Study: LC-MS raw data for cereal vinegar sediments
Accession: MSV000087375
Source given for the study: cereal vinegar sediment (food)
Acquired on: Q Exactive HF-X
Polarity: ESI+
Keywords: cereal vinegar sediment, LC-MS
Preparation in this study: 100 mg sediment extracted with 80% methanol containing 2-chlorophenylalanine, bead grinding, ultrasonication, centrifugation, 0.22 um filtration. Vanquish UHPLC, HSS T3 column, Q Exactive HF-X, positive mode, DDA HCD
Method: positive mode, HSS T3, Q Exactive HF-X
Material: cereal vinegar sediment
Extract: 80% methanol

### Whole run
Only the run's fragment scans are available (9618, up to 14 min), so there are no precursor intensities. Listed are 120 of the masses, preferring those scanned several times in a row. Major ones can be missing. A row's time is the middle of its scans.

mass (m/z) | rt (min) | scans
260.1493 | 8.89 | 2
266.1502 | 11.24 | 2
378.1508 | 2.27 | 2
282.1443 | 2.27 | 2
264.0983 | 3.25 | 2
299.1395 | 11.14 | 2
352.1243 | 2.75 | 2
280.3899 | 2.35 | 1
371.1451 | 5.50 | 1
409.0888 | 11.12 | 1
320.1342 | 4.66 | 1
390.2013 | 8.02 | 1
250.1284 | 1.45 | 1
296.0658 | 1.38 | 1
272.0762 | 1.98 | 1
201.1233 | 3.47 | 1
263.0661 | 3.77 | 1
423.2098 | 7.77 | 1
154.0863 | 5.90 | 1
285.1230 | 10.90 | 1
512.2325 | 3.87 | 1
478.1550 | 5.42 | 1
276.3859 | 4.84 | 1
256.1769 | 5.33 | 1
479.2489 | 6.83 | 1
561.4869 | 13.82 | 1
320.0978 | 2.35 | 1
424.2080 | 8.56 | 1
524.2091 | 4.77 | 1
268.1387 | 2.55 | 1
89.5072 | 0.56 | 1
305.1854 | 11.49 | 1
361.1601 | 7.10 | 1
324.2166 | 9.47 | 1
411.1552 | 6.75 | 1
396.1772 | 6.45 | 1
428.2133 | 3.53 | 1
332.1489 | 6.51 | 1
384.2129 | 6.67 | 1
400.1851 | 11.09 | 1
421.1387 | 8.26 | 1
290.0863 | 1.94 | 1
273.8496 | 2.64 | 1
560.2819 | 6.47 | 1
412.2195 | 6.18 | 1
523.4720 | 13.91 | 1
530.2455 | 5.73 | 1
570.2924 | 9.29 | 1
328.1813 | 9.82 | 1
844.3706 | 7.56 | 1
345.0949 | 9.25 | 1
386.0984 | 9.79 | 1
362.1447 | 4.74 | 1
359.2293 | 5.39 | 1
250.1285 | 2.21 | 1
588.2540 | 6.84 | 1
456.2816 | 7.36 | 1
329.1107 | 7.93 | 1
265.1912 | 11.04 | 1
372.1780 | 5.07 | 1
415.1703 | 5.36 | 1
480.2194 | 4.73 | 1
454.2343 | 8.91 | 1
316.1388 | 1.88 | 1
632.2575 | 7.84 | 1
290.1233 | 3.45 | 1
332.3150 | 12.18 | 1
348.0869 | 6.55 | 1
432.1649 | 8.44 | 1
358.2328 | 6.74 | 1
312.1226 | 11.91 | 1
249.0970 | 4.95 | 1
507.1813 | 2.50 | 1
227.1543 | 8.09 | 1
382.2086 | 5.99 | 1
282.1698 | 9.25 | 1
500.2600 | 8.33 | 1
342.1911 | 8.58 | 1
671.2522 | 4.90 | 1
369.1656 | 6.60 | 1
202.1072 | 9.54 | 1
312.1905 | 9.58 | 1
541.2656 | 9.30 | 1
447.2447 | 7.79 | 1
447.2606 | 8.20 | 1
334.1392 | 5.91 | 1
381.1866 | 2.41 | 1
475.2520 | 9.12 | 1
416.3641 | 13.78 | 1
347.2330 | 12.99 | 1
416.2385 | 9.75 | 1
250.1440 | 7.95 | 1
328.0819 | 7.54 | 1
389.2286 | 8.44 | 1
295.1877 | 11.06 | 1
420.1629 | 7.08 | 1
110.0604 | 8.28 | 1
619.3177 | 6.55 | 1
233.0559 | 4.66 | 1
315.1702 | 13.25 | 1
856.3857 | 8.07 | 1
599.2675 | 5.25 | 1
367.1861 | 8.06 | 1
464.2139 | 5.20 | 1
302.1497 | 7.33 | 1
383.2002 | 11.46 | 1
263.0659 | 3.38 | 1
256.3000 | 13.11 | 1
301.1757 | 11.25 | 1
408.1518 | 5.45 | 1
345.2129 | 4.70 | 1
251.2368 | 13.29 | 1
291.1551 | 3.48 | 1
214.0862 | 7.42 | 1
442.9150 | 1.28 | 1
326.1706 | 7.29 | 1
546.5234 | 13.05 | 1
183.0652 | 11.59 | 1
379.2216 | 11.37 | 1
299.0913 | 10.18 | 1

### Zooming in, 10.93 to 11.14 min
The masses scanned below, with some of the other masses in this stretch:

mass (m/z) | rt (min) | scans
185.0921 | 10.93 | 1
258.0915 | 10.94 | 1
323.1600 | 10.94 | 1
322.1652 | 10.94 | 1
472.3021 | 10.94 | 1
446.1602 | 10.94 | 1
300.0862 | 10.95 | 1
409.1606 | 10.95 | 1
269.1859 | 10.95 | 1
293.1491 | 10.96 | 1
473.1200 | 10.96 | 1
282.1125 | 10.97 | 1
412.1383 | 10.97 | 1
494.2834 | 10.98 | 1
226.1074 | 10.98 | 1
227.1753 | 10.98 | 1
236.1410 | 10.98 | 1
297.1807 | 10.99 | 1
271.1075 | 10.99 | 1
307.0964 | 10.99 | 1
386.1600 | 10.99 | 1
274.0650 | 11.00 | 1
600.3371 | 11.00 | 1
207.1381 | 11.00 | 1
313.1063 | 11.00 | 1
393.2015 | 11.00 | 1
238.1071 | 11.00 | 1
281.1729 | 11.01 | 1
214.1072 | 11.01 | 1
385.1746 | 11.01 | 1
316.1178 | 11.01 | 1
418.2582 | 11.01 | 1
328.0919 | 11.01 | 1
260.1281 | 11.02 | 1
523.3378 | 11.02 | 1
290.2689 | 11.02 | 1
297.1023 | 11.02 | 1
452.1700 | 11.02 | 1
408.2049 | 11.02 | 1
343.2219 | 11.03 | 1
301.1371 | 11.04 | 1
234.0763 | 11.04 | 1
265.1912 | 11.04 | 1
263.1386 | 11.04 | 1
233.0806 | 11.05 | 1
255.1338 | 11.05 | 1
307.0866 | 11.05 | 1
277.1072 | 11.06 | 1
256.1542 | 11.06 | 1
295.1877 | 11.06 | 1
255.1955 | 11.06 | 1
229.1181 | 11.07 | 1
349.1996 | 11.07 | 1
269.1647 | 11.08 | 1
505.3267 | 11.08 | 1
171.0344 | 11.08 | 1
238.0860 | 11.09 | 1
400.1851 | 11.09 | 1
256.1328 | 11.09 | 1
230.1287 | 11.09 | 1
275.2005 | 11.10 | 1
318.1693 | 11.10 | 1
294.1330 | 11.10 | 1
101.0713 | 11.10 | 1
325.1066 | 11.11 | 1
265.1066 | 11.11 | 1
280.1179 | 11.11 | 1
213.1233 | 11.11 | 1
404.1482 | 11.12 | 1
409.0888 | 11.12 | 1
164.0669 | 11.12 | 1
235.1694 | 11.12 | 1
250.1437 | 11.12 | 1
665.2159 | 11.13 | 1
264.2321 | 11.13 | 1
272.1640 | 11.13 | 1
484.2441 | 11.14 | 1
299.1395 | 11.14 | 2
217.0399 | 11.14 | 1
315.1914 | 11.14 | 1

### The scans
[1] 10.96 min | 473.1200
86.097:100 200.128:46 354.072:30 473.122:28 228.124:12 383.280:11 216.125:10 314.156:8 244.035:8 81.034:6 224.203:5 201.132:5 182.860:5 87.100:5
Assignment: Tentative formulas, best first: C23H25N2O5S2+ 0.27. By mass alone: 86.097 C5H12N+, 81.034 C5H5O+. Possible markers: 86.097 (leucine or isoleucine immonium).

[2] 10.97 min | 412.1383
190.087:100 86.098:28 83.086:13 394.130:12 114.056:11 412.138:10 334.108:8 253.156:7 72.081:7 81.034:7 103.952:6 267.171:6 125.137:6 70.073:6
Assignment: Neutral losses: H2O to 394.130. By mass alone: 114.056 C5H8NO2+, 83.086 C6H11+, 81.034 C5H5O+, 72.081 C4H10N+.

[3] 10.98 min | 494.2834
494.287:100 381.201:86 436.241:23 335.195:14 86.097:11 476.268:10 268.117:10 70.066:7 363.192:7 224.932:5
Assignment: C23H41N3NaO7+; most likely C23H41N3O7 as [M+Na]+. No structure assigned. Another ion of the same compound would help confirm this.
Annotated peaks:
- 70.066 C4H8N+
- 86.097 C5H12N+
- 268.117 C11H19NNaO5+
- 335.195 C16H28N2NaO4+
- 363.192 C17H28N2NaO5+
- 381.201 C17H30N2NaO6+
- 494.287 C23H41N3NaO7+ (precursor)

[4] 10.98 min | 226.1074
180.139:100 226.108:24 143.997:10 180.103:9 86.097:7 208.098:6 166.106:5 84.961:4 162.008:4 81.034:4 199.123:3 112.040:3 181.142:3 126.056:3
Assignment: Best ion formula, uncertain: C11H16NO4+. Some main peaks are unassigned, so the spectrum may be mixed.

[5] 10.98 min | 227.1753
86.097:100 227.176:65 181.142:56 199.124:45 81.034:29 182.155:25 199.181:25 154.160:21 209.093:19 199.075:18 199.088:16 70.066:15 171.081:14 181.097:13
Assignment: C12H23N2O2+; most likely C12H22N2O2 as [M+H]+. No structure assigned. Likely class: Carboxylic acids and derivatives.
Annotated peaks:
- 70.066 C4H8N+
- 81.034 C5H5O+
- 86.097 C5H12N+
- 154.160 C10H20N+ (loss of C2H3NO2)
- 182.155 C11H20NO+ (loss of CH3NO)
- 199.181 C11H23N2O+ (loss of CO)
- 227.176 C12H23N2O2+ (precursor)

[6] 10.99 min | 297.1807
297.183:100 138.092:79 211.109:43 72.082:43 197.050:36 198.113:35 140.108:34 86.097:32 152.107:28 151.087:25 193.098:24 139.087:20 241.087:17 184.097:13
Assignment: Best ion formula, uncertain: C15H25N2O4+.
Annotated peaks:
- 72.082 C4H10N+
- 86.097 C5H12N+
- 138.092 C8H12NO+
- 139.087 C7H11N2O+
- 140.108 C8H14NO+
- 151.087 C8H11N2O+
- 152.107 C9H14NO+
- 184.097 C9H14NO3+
- 193.098 C10H13N2O2+
- 198.113 C10H16NO3+ (loss of C5H9NO)
- 211.109 C10H15N2O3+ (loss of C5H10O)
- 297.183 C15H25N2O4+ (precursor)

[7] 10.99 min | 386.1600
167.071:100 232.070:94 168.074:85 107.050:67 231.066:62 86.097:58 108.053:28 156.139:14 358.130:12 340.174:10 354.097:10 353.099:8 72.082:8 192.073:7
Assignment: Neutral losses: C2H4 to 358.130. By mass alone: 156.139 C9H18NO+, 107.050 C7H7O+, 86.097 C5H12N+, 72.082 C4H10N+. Possible markers: 86.097 (leucine or isoleucine immonium).

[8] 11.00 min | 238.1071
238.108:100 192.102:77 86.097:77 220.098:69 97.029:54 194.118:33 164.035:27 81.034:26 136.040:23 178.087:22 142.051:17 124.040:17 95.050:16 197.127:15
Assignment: Ion formula C12H16NO4+; adduct and structure open.
Annotated peaks:
- 81.034 C5H5O+
- 86.097 C5H12N+
- 95.050 C6H7O+
- 97.029 C5H5O2+
- 124.040 C6H6NO2+
- 136.040 C7H6NO2+
- 142.051 C6H8NO3+ (loss of C6H8O)
- 164.035 C8H6NO3+ (loss of C4H10O)
- 178.087 C10H12NO2+ (loss of C2H4O2)
- 192.102 C11H14NO2+ (loss of CH2O2)
- 194.118 C11H16NO2+ (loss of CO2)
- 220.098 C12H14NO3+ (loss of H2O)
- 238.108 C12H16NO4+ (precursor)

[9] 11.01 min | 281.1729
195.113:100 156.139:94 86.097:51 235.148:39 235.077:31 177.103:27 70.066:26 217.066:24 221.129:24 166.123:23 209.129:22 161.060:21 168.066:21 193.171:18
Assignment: By mass alone: 156.139 C9H18NO+, 86.097 C5H12N+, 70.066 C4H8N+. Possible markers: 86.097 (leucine or isoleucine immonium), 70.066 (proline immonium).

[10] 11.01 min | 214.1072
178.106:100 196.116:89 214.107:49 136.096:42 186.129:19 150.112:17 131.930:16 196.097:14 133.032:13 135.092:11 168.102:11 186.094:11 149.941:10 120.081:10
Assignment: Best ion formula, uncertain: C10H16NO4+.

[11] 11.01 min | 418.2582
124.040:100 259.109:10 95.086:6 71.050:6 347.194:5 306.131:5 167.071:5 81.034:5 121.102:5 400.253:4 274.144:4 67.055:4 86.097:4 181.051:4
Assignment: By mass alone: 124.040 C6H6NO2+, 95.086 C7H11+, 71.050 C4H7O+.

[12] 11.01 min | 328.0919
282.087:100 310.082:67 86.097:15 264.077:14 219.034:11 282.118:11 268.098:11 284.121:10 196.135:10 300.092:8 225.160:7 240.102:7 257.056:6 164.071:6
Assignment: Neutral losses: H2O to 310.082, CH2O2 to 282.087, CH2O2 + H2O to 264.077. By mass alone: 86.097 C5H12N+. Possible markers: 86.097 (leucine or isoleucine immonium).

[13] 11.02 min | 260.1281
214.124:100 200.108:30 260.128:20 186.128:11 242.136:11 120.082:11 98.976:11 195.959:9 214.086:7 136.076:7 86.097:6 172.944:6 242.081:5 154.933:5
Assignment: Ion formula C15H18NO3+; adduct and structure open.
Annotated peaks:
- 86.097 C5H12N+
- 120.082 C8H10N+
- 136.076 C8H10NO+
- 186.128 C13H16N+ (loss of C2H2O3)
- 200.108 C13H14NO+ (loss of C2H4O2)
- 214.086 C13H12NO2+ (loss of C2H6O)
- 214.124 C14H16NO+ (loss of CH2O2)
- 260.128 C15H18NO3+ (precursor)
Possible structures for C15H17NO3 [M+H]+ (probability):
- 2-(hex-5-ynoylamino)-3-phenylpropanoic acid, C#CCCCC(=O)NC(Cc1ccccc1)C(=O)O 0.13
- none of these 0.87

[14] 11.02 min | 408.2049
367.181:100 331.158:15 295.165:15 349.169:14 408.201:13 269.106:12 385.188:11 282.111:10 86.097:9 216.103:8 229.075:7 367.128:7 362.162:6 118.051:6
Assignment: Tentative formulas, best first: C18H34NO7S+ 0.60. If C18H34NO7S+: fragments: 367.181 C16H31O7S+, 349.169 C16H29O6S+, 331.158 C16H27O5S+, 269.106 C10H21O6S+, 229.075 C7H17O6S+, 216.103 C13H14NO2+, 118.051 C4H8NO3+, 86.097 C5H12N+.

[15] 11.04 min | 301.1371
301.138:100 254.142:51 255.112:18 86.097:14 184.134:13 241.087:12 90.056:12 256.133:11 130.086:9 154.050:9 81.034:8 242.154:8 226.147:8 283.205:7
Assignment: By mass alone: 90.056 C3H8NO2+, 86.097 C5H12N+, 81.034 C5H5O+. Possible markers: 86.097 (leucine or isoleucine immonium).

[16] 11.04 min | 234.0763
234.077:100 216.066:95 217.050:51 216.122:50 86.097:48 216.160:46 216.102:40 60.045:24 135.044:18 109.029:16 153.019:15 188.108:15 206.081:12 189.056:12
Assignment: Ion formula C12H12NO4+; adduct and structure open.
Annotated peaks:
- 60.045 C2H6NO+
- 109.029 C6H5O2+
- 135.044 C8H7O2+ (loss of C4H5NO2)
- 153.019 C7H5O4+ (loss of C5H7N)
- 189.056 C11H9O3+ (loss of CH3NO)
- 206.081 C11H12NO3+ (loss of CO)
- 216.066 C12H10NO3+ (loss of H2O)
- 217.050 C12H9O4+ (loss of NH3)
- 234.077 C12H12NO4+ (precursor)

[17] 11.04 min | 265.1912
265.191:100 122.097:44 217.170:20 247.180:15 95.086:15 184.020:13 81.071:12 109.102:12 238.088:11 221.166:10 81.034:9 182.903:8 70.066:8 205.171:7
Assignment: Best ion formula, uncertain: C15H25N2O2+.
Annotated peaks:
- 70.066 C4H8N+
- 81.034 C5H5O+
- 81.071 C6H9+
- 95.086 C7H11+
- 109.102 C8H13+
- 122.097 C8H12N+
- 205.171 C13H21N2+ (loss of C2H4O2)
- 217.170 C14H21N2+ (loss of CH4O2)
- 221.166 C13H21N2O+ (loss of C2H4O)
- 265.191 C15H25N2O2+ (precursor)

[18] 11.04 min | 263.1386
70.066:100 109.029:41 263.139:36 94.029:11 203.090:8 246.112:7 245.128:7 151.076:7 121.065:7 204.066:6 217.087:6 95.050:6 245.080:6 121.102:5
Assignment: Best ion formula, uncertain: C14H19N2O3+.
Annotated peaks:
- 70.066 C4H8N+
- 94.029 C5H4NO+
- 95.050 C6H7O+
- 109.029 C6H5O2+
- 121.065 C8H9O+
- 121.102 C9H13+
- 151.076 C9H11O2+
- 204.066 C11H10NO3+ (loss of C3H9N)
- 217.087 C13H13O3+ (loss of CH6N2)
- 263.139 C14H19N2O3+ (precursor)

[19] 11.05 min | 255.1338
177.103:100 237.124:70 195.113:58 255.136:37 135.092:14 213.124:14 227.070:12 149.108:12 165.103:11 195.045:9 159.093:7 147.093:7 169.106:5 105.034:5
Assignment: C12H19N2O4+; most likely C12H18N2O4 as [M+H]+. No structure assigned.
Annotated peaks:
- 105.034 C7H5O+
- 135.092 C8H11N2+
- 147.093 C9H11N2+
- 149.108 C9H13N2+
- 159.093 C10H11N2+
- 165.103 C9H13N2O+ (loss of C3H6O3)
- 177.103 C10H13N2O+ (loss of C2H6O3)
- 195.113 C10H15N2O2+ (loss of C2H4O2)
- 213.124 C10H17N2O3+ (loss of C2H2O)
- 237.124 C12H17N2O3+ (loss of H2O)
- 255.136 C12H19N2O4+ (precursor)

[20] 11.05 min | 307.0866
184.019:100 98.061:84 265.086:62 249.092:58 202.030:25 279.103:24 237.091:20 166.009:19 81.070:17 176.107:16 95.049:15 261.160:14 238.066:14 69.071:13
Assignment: By mass alone: 98.061 C5H8NO+, 95.049 C6H7O+, 81.070 C6H9+, 69.071 C5H9+.

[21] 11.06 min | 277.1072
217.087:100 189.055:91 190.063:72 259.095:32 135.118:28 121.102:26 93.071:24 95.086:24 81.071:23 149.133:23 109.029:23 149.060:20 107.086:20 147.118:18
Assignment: C15H17O5+; most likely C15H16O5 as [M+H]+. No structure assigned.
Annotated peaks:
- 81.071 C6H9+
- 93.071 C7H9+
- 95.086 C7H11+
- 107.086 C8H11+
- 109.029 C6H5O2+
- 121.102 C9H13+
- 147.118 C11H15+
- 149.060 C9H9O2+
- 189.055 C11H9O3+ (loss of C4H8O2)
- 190.063 C11H10O3+•
- 217.087 C13H13O3+ (loss of C2H4O2)

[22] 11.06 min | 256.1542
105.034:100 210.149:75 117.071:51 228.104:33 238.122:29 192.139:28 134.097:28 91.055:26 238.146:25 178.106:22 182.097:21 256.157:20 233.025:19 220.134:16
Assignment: C13H22NO4+; most likely C13H21NO4 as [M+H]+. No structure assigned.
Annotated peaks:
- 91.055 C7H7+
- 105.034 C7H5O+
- 117.071 C9H9+
- 134.097 C9H12N+
- 192.139 C12H18NO+ (loss of CH2O2 + H2O)
- 210.149 C12H20NO2+ (loss of CH2O2)
- 220.134 C13H18NO2+ (loss of 2 H2O)
- 238.146 C13H20NO3+ (loss of H2O)
- 256.157 C13H22NO4+ (precursor)

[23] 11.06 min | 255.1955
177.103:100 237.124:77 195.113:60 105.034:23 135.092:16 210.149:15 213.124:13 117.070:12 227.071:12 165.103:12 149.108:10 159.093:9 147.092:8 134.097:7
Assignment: Best ion formula, uncertain: C15H27O3+. Another ion of the same compound would help confirm this. Some main peaks are unassigned, so the spectrum may be mixed.

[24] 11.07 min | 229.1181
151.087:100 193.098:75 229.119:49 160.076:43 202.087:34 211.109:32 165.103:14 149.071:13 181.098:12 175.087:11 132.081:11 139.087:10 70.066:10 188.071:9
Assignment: C10H17N2O4+; most likely C10H16N2O4 as [M+H]+. No structure assigned. Likely class: Diazines.
Annotated peaks:
- 70.066 C4H8N+
- 132.081 C9H10N+
- 139.087 C7H11N2O+ (loss of C3H6O3)
- 149.071 C8H9N2O+
- 151.087 C8H11N2O+ (loss of C2H6O3)
- 165.103 C9H13N2O+ (loss of CH2O2 + H2O)
- 175.087 C10H11N2O+ (loss of 3 H2O)
- 181.098 C9H13N2O2+ (loss of CH4O2)
- 193.098 C10H13N2O2+ (loss of 2 H2O)
- 211.109 C10H15N2O3+ (loss of H2O)
- 229.119 C10H17N2O4+ (precursor)

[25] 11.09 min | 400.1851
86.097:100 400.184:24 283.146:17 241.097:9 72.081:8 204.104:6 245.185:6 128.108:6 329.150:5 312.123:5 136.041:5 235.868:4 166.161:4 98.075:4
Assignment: By mass alone: 128.108 C7H14NO+, 86.097 C5H12N+, 72.081 C4H10N+. Possible markers: 86.097 (leucine or isoleucine immonium).

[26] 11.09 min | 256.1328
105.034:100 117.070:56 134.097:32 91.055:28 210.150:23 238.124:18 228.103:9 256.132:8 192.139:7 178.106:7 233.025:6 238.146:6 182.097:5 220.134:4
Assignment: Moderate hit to N-Benzoyl-L-phenylalaninol, O=C(NC(CO)Cc1ccccc1)c1ccccc1; C16H17NO2 as [M+H]+. The formula is firmer than the structure. Belongs to Benzene and substituted derivatives.
Annotated peaks:
- 91.055 C7H7+
- 105.034 C7H5O+
- 117.070 C9H9+
- 134.097 C9H12N+
- 238.124 C16H16NO+ (loss of H2O)
- 256.132 C16H18NO2+ (precursor)

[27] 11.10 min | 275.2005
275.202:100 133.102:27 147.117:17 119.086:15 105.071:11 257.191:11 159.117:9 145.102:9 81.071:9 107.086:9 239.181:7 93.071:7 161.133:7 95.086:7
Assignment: Ion formula C18H27O2+; adduct and structure open. Likely class: Fatty Acyls.
Annotated peaks:
- 81.071 C6H9+
- 93.071 C7H9+
- 95.086 C7H11+
- 105.071 C8H9+
- 107.086 C8H11+
- 119.086 C9H11+
- 133.102 C10H13+
- 145.102 C11H13+
- 147.117 C11H15+
- 159.117 C12H15+
- 161.133 C12H17+
- 239.181 C18H23+ (loss of 2 H2O)
- 257.191 C18H25O+ (loss of H2O)
- 275.202 C18H27O2+ (precursor)

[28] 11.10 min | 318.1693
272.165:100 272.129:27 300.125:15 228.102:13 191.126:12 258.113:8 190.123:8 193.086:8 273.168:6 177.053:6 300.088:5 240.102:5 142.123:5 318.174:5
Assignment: Tentative formulas, best first: C18H24NO4+ 0.94. The first would be C18H23NO4 as [M+H]+. If C18H24NO4+: peaks explained: 272.165 C17H22NO2+, 272.129 C16H18NO3+, 240.102 C15H14NO2+, 190.123 C12H16NO+, 142.123 C8H16NO+. Neutral losses: CH2O2 to 272.165, C2H6O to 272.129.

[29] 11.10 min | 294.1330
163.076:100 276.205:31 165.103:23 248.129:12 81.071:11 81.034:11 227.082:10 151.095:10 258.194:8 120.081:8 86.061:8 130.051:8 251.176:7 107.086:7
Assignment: Appears at about the same time as scan 21, and the two masses fit one molecule, C15H16O5, as [M+H]+ there and [M+NH4]+ here. The ion is then C15H20NO5+.
Annotated peaks:
- 81.034 C5H5O+
- 81.071 C6H9+
- 107.086 C8H11+
- 163.076 C10H11O2+
- 248.129 C14H18NO3+ (loss of CH2O2)

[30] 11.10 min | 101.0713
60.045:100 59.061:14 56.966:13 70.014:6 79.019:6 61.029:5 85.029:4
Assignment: Best ion formula, uncertain: C4H9N2O+.
Annotated peaks:
- 59.061 C2H7N2+ (loss of C2H2O)
- 60.045 C2H6NO+ (loss of C2H3N)

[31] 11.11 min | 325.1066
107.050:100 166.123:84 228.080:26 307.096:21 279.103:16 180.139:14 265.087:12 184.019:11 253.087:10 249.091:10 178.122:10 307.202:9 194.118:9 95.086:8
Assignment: Best ion formula, uncertain: C19H17O5+.
Annotated peaks:
- 95.086 C7H11+
- 107.050 C7H7O+
- 228.080 C14H12O3+•
- 253.087 C16H13O3+ (loss of C3H4O2)
- 265.087 C17H13O3+ (loss of C2H4O2)
- 279.103 C18H15O3+ (loss of CH2O2)

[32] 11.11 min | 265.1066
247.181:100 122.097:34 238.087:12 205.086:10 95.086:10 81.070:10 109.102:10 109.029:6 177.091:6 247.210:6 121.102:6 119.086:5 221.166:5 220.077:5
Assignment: Neutral losses: C2H4O2 to 205.086. By mass alone: 122.097 C8H12N+, 121.102 C9H13+, 119.086 C9H11+, 109.102 C8H13+, 109.029 C6H5O2+, 95.086 C7H11+, 81.070 C6H9+.

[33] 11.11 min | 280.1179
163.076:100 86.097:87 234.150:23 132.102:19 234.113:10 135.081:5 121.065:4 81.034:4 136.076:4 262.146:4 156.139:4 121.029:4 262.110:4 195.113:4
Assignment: Ion formula C14H18NO5+; adduct and structure open.
Annotated peaks:
- 81.034 C5H5O+
- 86.097 C5H12N+
- 121.029 C7H5O2+
- 121.065 C8H9O+
- 132.102 C6H14NO2+
- 135.081 C9H11O+
- 136.076 C8H10NO+
- 163.076 C10H11O2+
- 234.113 C13H16NO3+ (loss of CH2O2)
- 262.110 C14H16NO4+ (loss of H2O)

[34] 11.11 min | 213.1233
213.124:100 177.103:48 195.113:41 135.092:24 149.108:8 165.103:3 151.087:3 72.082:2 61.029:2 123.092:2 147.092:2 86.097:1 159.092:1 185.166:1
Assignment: C10H17N2O3+; most likely C10H16N2O3 as [M+H]+. No structure assigned. Likely class: Diazines.
Annotated peaks:
- 72.082 C4H10N+
- 135.092 C8H11N2+ (loss of C2H6O3)
- 149.108 C9H13N2+ (loss of CH2O2 + H2O)
- 151.087 C8H11N2O+ (loss of C2H6O2)
- 165.103 C9H13N2O+ (loss of CH4O2)
- 177.103 C10H13N2O+ (loss of 2 H2O)
- 195.113 C10H15N2O2+ (loss of H2O)
- 213.124 C10H17N2O3+ (precursor)
Possible structures for C10H16N2O3 [M+H]+ (probability):
- Cc1cnc(C)c(CC(O)C(O)CO)n1 (in silico) 0.08
- 4-(5,6-dimethylpyrazin-2-yl)butane-1,2,3-triol, Cc1ncc(CC(O)C(O)CO)nc1C 0.07
- Cc1cnc(CC(O)C(O)CO)c(C)n1 (in silico) 0.04
- none of these 0.81

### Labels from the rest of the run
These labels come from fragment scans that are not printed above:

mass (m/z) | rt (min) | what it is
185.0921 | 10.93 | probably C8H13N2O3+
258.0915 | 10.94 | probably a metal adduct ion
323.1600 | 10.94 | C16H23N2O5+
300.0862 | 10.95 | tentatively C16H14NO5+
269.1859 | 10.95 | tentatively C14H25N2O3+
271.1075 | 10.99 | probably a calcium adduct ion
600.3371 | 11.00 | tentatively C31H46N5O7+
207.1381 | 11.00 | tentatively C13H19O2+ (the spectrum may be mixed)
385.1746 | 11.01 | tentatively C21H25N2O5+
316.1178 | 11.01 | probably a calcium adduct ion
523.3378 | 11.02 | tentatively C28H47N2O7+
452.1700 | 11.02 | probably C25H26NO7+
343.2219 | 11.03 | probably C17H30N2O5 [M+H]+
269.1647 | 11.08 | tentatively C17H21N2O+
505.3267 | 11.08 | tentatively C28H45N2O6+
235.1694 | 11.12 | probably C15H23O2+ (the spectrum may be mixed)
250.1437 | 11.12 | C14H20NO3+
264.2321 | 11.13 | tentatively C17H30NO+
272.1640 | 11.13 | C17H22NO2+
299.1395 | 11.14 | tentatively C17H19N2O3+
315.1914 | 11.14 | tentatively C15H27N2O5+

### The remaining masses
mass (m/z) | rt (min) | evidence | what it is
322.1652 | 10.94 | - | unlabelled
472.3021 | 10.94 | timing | probably [M+H]+ of the molecule that gives 494.2834 (C23H41N3O7)
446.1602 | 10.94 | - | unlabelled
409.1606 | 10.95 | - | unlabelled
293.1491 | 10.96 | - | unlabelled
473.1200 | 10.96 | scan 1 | unlabelled
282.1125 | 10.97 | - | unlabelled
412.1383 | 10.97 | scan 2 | unlabelled
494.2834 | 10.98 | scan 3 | probably C23H41N3O7 [M+Na]+
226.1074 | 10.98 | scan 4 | tentatively C11H16NO4+ (the spectrum may be mixed)
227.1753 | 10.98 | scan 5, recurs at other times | probably C12H22N2O2 [M+H]+ (perhaps background, or a peak's tail)
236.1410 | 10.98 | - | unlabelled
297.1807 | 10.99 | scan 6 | tentatively C15H25N2O4+
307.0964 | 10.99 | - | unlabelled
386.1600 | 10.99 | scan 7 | unlabelled
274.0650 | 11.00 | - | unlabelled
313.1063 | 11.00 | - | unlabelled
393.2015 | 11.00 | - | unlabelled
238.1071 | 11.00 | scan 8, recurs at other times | C12H16NO4+ (perhaps background, or a peak's tail)
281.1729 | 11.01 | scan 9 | unlabelled
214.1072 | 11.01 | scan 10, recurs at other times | tentatively C10H16NO4+ (perhaps background, or a peak's tail)
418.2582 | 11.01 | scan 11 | unlabelled
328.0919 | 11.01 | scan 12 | unlabelled
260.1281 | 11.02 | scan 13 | C15H18NO3+
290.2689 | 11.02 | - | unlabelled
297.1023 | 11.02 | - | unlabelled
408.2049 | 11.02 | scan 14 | unlabelled
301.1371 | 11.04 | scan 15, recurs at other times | unlabelled (perhaps background, or a peak's tail)
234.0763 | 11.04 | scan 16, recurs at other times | C12H12NO4+ (perhaps background, or a peak's tail)
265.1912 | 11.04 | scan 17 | tentatively C15H25N2O2+
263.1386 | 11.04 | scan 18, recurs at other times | tentatively C14H19N2O3+ (perhaps background, or a peak's tail)
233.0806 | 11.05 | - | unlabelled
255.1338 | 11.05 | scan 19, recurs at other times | probably C12H18N2O4 [M+H]+ (perhaps background, or a peak's tail)
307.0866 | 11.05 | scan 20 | unlabelled
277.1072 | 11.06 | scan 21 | probably C15H16O5 [M+H]+
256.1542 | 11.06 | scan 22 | probably C13H21NO4 [M+H]+
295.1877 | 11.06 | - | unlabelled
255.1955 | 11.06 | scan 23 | tentatively C15H27O3+ (the spectrum may be mixed)
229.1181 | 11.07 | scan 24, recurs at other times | probably C10H16N2O4 [M+H]+ (perhaps background, or a peak's tail)
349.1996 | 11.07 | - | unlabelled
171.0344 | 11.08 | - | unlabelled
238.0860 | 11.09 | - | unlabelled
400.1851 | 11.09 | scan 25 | unlabelled
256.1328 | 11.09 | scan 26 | tentatively N-Benzoyl-L-phenylalaninol or an isomer, C16H17NO2 [M+H]+
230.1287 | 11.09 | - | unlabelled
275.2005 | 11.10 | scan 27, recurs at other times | C18H27O2+ (perhaps background, or a peak's tail)
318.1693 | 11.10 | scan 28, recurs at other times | unlabelled (perhaps background, or a peak's tail)
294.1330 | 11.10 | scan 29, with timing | probably [M+NH4]+ of the molecule that gives 277.1072 (C15H16O5)
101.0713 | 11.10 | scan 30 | tentatively C4H9N2O+
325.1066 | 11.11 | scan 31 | tentatively C19H17O5+
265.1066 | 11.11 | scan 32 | unlabelled
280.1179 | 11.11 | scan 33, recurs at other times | C14H18NO5+ (perhaps background, or a peak's tail)
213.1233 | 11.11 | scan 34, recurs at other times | probably C10H16N2O3 [M+H]+ (perhaps background, or a peak's tail)
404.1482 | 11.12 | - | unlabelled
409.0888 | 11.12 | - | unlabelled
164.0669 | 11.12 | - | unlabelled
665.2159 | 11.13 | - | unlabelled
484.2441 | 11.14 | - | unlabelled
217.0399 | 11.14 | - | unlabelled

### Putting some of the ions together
- At 10.98 min, 2 masses probably come from one molecule, C23H41N3O7: 494.2834 [M+Na]+ and 472.3021 [M+H]+.
- At 11.06 min, 2 masses probably come from one molecule, C15H16O5: 277.1072 [M+H]+ and 294.1330 [M+NH4]+.